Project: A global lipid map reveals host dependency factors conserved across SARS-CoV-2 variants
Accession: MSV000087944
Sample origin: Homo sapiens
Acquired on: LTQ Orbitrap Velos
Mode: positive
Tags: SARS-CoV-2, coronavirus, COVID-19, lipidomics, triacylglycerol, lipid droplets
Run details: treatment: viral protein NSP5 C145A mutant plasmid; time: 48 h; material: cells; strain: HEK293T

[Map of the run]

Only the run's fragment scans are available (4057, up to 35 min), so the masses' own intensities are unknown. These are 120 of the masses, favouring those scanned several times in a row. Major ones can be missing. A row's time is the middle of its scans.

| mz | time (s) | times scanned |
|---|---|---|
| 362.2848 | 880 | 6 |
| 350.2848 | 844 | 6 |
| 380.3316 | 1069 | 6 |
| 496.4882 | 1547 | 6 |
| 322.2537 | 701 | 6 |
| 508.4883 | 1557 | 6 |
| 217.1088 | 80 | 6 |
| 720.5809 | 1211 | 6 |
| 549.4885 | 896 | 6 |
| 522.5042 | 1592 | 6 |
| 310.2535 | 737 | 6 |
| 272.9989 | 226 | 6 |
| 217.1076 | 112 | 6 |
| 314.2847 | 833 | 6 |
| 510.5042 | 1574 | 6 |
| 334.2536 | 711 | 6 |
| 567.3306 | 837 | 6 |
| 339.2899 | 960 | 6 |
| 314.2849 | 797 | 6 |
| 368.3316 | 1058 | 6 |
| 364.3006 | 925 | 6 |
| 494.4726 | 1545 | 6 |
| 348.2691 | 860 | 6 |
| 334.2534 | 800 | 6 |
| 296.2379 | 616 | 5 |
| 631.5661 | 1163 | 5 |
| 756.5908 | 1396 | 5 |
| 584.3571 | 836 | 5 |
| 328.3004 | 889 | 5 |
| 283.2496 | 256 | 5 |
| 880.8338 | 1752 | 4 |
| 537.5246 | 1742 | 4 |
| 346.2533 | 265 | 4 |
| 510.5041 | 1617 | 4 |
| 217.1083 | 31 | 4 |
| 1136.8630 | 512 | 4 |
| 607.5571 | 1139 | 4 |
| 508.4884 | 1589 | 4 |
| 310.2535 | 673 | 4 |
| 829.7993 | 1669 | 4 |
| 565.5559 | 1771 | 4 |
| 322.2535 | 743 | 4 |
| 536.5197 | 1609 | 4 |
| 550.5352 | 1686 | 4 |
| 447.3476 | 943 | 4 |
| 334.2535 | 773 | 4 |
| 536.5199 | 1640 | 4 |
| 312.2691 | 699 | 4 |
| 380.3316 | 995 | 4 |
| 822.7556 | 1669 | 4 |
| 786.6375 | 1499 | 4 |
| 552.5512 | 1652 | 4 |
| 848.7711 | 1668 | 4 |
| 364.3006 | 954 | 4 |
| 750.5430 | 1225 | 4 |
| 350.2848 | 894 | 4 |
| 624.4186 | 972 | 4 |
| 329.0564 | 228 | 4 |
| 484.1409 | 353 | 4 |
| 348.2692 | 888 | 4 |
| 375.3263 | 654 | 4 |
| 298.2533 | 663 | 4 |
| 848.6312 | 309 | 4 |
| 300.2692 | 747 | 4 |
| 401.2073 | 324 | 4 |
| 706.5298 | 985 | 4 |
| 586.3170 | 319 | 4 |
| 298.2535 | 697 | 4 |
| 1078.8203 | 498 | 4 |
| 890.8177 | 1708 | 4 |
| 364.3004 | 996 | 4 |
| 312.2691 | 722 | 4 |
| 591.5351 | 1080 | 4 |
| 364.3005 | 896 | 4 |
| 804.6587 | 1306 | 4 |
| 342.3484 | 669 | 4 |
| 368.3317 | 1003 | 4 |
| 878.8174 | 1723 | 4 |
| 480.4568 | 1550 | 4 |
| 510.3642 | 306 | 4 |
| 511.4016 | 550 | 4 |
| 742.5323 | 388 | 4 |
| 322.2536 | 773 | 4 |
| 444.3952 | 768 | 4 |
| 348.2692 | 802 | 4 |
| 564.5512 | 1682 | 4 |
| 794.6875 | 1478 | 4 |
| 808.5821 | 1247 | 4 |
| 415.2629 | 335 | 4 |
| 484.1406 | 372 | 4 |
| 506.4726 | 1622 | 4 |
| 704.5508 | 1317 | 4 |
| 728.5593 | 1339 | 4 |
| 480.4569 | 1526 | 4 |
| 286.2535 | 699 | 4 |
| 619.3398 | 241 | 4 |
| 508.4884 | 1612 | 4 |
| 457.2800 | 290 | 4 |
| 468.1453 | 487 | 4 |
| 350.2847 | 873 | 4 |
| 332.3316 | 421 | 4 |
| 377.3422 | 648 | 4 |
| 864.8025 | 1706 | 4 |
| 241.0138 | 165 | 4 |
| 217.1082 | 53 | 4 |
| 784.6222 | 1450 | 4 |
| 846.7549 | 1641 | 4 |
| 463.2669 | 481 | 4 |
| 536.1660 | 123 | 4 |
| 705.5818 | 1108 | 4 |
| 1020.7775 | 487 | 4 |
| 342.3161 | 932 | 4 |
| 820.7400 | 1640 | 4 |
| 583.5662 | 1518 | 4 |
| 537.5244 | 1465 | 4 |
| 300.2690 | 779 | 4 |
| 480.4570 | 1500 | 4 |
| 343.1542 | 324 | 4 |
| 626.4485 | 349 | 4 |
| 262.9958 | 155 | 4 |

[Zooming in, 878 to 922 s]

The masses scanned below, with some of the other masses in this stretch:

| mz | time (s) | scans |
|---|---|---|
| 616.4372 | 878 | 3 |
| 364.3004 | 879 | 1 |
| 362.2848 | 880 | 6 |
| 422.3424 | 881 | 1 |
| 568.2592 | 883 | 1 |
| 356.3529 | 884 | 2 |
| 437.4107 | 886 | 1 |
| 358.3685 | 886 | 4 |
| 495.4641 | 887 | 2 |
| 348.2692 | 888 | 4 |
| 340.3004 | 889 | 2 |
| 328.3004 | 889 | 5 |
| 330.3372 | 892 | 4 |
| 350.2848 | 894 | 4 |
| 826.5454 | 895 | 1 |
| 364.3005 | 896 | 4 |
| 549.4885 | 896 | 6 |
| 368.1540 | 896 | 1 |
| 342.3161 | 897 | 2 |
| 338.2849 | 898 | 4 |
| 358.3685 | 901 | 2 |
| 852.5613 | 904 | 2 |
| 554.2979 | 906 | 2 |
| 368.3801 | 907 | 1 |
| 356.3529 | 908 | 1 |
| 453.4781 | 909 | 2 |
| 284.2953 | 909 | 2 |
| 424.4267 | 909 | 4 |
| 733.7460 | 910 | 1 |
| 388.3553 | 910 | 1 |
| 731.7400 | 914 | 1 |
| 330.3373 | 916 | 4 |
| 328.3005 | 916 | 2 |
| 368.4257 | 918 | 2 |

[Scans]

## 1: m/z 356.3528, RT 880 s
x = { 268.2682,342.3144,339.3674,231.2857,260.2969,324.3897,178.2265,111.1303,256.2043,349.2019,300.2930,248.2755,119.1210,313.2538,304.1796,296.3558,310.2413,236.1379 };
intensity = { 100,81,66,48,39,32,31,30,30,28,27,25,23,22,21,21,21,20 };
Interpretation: Best ion formula, uncertain: C22H46NO2+. Much of the strong signal is not assigned to this ion.

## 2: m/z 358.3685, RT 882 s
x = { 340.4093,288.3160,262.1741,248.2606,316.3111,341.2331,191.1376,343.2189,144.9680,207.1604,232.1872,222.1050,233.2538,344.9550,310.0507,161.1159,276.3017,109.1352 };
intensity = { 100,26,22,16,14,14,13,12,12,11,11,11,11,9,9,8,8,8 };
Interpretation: Best ion formula, uncertain: C22H48NO2+. Much of the strong signal is not assigned to this ion.

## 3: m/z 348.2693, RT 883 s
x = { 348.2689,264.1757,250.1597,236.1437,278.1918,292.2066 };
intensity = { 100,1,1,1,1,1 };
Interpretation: Composition C25H34N+; not identified further.
Peak assignments:
  236.1437 = C17H18N+ (loss of C8H16)
  250.1597 = C18H20N+ (loss of C7H14)
  264.1757 = C19H22N+ (loss of C6H12)
  278.1918 = C20H24N+ (loss of C5H10)
  292.2066 = C21H26N+ (loss of C4H8)
  348.2689 = C25H34N+ (precursor)

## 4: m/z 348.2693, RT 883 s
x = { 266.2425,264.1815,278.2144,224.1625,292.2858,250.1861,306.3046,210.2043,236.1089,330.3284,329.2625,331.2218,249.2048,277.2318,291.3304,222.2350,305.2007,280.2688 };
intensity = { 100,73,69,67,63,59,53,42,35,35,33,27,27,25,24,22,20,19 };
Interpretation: Composition C25H34N+; not identified further. A better scan would help confirm this. Much of the strong signal is not assigned to this ion.

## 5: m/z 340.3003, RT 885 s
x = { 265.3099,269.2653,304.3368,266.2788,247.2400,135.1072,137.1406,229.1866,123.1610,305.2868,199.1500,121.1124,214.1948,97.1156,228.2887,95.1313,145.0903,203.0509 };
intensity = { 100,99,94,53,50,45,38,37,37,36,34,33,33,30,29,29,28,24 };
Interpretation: Composition C24H38N+; not identified further. A better scan would help confirm this. Much of the strong signal is not assigned to this ion.

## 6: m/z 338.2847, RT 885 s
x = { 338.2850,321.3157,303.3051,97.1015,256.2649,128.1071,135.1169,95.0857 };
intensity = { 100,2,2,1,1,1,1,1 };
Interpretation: Fragments with one fitting formula: 135.1169 C10H15+, 128.1071 C7H14NO+, 97.1015 C7H13+, 95.0857 C7H11+.

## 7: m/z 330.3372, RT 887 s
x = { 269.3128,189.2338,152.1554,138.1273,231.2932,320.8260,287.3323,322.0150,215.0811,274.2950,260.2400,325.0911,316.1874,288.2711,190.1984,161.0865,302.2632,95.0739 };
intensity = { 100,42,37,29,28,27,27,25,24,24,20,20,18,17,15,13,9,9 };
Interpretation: Best ion formula, uncertain: C20H44NO2+. Much of the strong signal is not assigned to this ion.

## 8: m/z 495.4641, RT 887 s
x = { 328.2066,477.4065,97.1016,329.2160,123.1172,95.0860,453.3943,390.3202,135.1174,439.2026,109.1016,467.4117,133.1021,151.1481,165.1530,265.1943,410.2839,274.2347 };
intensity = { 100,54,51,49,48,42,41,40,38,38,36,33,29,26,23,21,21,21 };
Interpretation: Fragments with one fitting formula: 151.1481 C11H19+, 135.1174 C10H15+, 133.1021 C10H13+, 123.1172 C9H15+, 109.1016 C8H13+, 97.1016 C7H13+, 95.0860 C7H11+.

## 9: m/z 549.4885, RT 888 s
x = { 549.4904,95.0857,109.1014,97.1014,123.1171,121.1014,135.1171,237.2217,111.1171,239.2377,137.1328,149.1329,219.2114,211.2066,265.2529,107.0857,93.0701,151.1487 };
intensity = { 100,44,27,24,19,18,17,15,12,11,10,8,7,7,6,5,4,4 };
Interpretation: Likely formula C35H66O5 ([M+H-H2O]+, ion C35H65O4+).
Peak assignments:
  93.0701 = C7H9+
  95.0857 = C7H11+
  97.1014 = C7H13+
  107.0857 = C8H11+
  109.1014 = C8H13+
  111.1171 = C8H15+
  121.1014 = C9H13+
  123.1171 = C9H15+
  135.1171 = C10H15+
  137.1328 = C10H17+
  149.1329 = C11H17+
  151.1487 = C11H19+
  211.2066 = C14H27O+
  219.2114 = C16H27+
  237.2217 = C16H29O+
  239.2377 = C16H31O+
  265.2529 = C18H33O+
  549.4904 = C35H65O4+ (precursor)

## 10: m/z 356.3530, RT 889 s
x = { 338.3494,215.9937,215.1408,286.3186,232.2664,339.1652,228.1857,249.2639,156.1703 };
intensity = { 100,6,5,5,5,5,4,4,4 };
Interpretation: Best ion formula, uncertain: C22H46NO2+. Much of the strong signal is not assigned to this ion.

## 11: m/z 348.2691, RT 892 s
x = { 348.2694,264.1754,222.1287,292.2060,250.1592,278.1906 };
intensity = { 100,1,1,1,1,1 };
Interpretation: Composition C25H34N+; not identified further.
Peak assignments:
  222.1287 = C16H16N+ (loss of C9H18)
  250.1592 = C18H20N+ (loss of C7H14)
  264.1754 = C19H22N+ (loss of C6H12)
  278.1906 = C20H24N+ (loss of C5H10)
  292.2060 = C21H26N+ (loss of C4H8)
  348.2694 = C25H34N+ (precursor)

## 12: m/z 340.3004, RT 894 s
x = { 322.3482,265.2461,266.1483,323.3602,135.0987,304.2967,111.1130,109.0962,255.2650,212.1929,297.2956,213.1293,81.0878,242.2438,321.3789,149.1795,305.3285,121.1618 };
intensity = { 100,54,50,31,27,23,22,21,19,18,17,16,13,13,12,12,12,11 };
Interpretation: Composition C24H38N+; not identified further. A better scan would help confirm this. Much of the strong signal is not assigned to this ion.

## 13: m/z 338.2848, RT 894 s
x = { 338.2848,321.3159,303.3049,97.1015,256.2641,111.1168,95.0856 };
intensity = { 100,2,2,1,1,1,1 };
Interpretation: Fragments with one fitting formula: 111.1168 C8H15+, 97.1015 C7H13+, 95.0856 C7H11+.

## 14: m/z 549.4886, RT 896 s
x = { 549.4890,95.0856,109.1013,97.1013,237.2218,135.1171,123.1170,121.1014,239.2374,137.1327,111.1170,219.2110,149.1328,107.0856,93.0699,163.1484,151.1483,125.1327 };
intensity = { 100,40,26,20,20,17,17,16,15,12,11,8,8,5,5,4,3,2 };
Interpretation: Likely formula C35H66O5 ([M+H-H2O]+, ion C35H65O4+). Class: Glycerolipids.
Peak assignments:
  93.0699 = C7H9+
  95.0856 = C7H11+
  97.1013 = C7H13+
  107.0856 = C8H11+
  109.1013 = C8H13+
  111.1170 = C8H15+
  121.1014 = C9H13+
  123.1170 = C9H15+
  125.1327 = C9H17+
  135.1171 = C10H15+
  137.1327 = C10H17+
  149.1328 = C11H17+
  151.1483 = C11H19+
  163.1484 = C12H19+
  219.2110 = C16H27+
  237.2218 = C16H29O+
  239.2374 = C16H31O+
  549.4890 = C35H65O4+ (precursor)

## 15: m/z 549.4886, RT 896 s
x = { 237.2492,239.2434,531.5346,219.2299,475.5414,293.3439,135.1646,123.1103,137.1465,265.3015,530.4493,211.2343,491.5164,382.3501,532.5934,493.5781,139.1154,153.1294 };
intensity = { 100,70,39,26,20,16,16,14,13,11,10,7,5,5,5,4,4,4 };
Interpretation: Composition C35H65O4+; not identified further. A better scan would help confirm this. Much of the strong signal is not assigned to this ion.

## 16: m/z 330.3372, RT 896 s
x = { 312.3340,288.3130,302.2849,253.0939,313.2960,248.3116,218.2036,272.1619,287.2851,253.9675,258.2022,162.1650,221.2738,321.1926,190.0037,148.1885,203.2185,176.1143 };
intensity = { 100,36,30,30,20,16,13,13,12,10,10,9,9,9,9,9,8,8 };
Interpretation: Best ion formula, uncertain: C20H44NO2+. Much of the strong signal is not assigned to this ion.

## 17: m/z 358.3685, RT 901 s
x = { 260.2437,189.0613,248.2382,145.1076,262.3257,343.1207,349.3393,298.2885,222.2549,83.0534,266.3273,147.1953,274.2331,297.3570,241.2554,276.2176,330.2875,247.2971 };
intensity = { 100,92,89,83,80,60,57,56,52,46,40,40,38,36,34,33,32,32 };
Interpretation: Best ion formula, uncertain: C22H48NO2+.

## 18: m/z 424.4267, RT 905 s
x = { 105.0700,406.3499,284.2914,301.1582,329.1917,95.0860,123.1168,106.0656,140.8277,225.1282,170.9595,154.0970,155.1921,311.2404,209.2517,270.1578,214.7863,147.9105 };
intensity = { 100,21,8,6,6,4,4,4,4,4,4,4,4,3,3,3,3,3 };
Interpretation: Fragments with one fitting formula: 105.0700 C8H9+. Ranked ion formulas (unconfirmed): C26H54N3O+ 0.08.

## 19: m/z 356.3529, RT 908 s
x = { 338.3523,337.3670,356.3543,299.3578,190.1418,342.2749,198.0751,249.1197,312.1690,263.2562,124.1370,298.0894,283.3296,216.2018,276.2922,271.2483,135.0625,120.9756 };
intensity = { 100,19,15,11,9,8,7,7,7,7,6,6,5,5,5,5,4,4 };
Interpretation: Best ion formula, uncertain: C22H46NO2+. Much of the strong signal is not assigned to this ion.

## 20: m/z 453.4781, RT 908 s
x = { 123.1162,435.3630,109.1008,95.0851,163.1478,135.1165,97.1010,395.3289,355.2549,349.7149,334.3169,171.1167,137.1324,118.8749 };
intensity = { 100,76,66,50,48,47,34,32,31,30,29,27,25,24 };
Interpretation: Best ion formula, uncertain: C29H61N2O+.
Peak assignments:
  95.0851 = C7H11+
  97.1010 = C7H13+
  109.1008 = C8H13+
  123.1162 = C9H15+
  135.1165 = C10H15+
  137.1324 = C10H17+
  163.1478 = C12H19+
Structure candidates for C29H60N2O [M+H]+, most likely first:
  26-methylheptacosylurea, CC(C)CCCCCCCCCCCCCCCCCCCCCCCCCNC(N)=O (16%)
  octacosylurea, CCCCCCCCCCCCCCCCCCCCCCCCCCCCNC(N)=O (5%)
  2-amino-1-(1-aminocyclododecyl)-2-ethylpentadecan-1-ol, CCCCCCCCCCCCCC(N)(CC)C(O)C1(N)CCCCCCCCCCC1 (3%)
  none of these (76%)

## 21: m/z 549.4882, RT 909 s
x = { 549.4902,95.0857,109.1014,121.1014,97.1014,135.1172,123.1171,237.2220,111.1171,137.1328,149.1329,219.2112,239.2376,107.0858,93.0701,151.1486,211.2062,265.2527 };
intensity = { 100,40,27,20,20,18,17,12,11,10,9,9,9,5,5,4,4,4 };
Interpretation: Composition C35H65O4+; not identified further.
Peak assignments:
  93.0701 = C7H9+
  95.0857 = C7H11+
  97.1014 = C7H13+
  107.0858 = C8H11+
  109.1014 = C8H13+
  111.1171 = C8H15+
  121.1014 = C9H13+
  123.1171 = C9H15+
  135.1172 = C10H15+
  137.1328 = C10H17+
  149.1329 = C11H17+
  151.1486 = C11H19+
  211.2062 = C14H27O+
  219.2112 = C16H27+
  237.2220 = C16H29O+
  239.2376 = C16H31O+
  265.2527 = C18H33O+
  549.4902 = C35H65O4+ (precursor)

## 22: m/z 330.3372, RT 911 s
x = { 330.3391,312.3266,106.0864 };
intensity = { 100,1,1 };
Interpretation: Composition C20H44NO2+; not identified further.
Peak assignments:
  312.3266 = C20H42NO+ (loss of H2O)
  330.3391 = C20H44NO2+ (precursor)

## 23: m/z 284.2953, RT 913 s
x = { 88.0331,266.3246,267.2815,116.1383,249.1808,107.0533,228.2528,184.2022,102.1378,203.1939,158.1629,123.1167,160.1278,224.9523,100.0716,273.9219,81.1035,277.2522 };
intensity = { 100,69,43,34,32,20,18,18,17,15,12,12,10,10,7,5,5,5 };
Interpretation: Best ion formula, uncertain: C18H38NO+. Much of the strong signal is not assigned to this ion.

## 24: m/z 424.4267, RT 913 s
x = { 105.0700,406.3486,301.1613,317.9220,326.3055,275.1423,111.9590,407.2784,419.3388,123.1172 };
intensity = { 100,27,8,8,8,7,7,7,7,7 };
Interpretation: Fragments with one fitting formula: 123.1172 C9H15+, 105.0700 C8H9+.

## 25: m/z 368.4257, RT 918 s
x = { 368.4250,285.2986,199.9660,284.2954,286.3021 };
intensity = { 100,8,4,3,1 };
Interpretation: Best ion formula, uncertain: C25H54N+.

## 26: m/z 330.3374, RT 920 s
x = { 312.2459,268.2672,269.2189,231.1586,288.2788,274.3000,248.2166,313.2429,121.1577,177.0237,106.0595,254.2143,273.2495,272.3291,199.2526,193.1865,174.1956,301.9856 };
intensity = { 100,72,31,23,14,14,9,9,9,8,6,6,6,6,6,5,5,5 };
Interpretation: Best ion formula, uncertain: C20H44NO2+. Much of the strong signal is not assigned to this ion.

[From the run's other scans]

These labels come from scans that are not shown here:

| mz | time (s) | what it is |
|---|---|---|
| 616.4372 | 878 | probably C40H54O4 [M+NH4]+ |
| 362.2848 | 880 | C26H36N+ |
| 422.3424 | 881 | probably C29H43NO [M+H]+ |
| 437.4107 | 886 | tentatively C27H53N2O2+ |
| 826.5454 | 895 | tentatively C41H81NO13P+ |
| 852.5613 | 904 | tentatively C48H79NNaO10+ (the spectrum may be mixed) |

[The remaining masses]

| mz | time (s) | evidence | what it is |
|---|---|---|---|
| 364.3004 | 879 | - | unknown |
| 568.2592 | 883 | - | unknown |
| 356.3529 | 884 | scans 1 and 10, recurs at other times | tentatively C22H46NO2+ (the spectrum may be mixed) (perhaps background, or a peak's tail) |
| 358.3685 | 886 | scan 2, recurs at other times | tentatively C22H48NO2+ (the spectrum may be mixed) (perhaps background, or a peak's tail) |
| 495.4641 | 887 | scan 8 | unknown |
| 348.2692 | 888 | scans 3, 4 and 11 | C25H34N+ |
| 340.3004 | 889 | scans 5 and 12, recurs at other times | probably C24H38N+ (the spectrum may be mixed) (perhaps background, or a peak's tail) |
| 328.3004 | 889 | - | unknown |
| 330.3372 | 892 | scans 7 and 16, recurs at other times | tentatively C20H44NO2+ (the spectrum may be mixed) (perhaps background, or a peak's tail) |
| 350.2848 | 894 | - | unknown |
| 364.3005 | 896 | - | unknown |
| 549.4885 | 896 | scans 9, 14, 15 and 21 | probably C35H66O5 [M+H-H2O]+ |
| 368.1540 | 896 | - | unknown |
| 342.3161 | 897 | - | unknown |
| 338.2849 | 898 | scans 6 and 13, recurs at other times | unknown (perhaps background, or a peak's tail) |
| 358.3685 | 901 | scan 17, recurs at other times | tentatively C22H48NO2+ (perhaps background, or a peak's tail) |
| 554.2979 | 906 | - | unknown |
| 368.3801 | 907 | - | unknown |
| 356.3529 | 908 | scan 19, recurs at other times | tentatively C22H46NO2+ (the spectrum may be mixed) (perhaps background, or a peak's tail) |
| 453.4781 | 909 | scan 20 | tentatively C29H61N2O+ |
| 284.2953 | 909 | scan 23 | tentatively C18H38NO+ (the spectrum may be mixed) |
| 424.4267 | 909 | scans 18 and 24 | unknown |
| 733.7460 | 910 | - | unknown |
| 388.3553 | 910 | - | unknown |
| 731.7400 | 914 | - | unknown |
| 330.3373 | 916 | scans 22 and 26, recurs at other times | C20H44NO2+ (perhaps background, or a peak's tail) |
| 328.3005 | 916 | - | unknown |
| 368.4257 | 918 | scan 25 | tentatively C25H54N+ |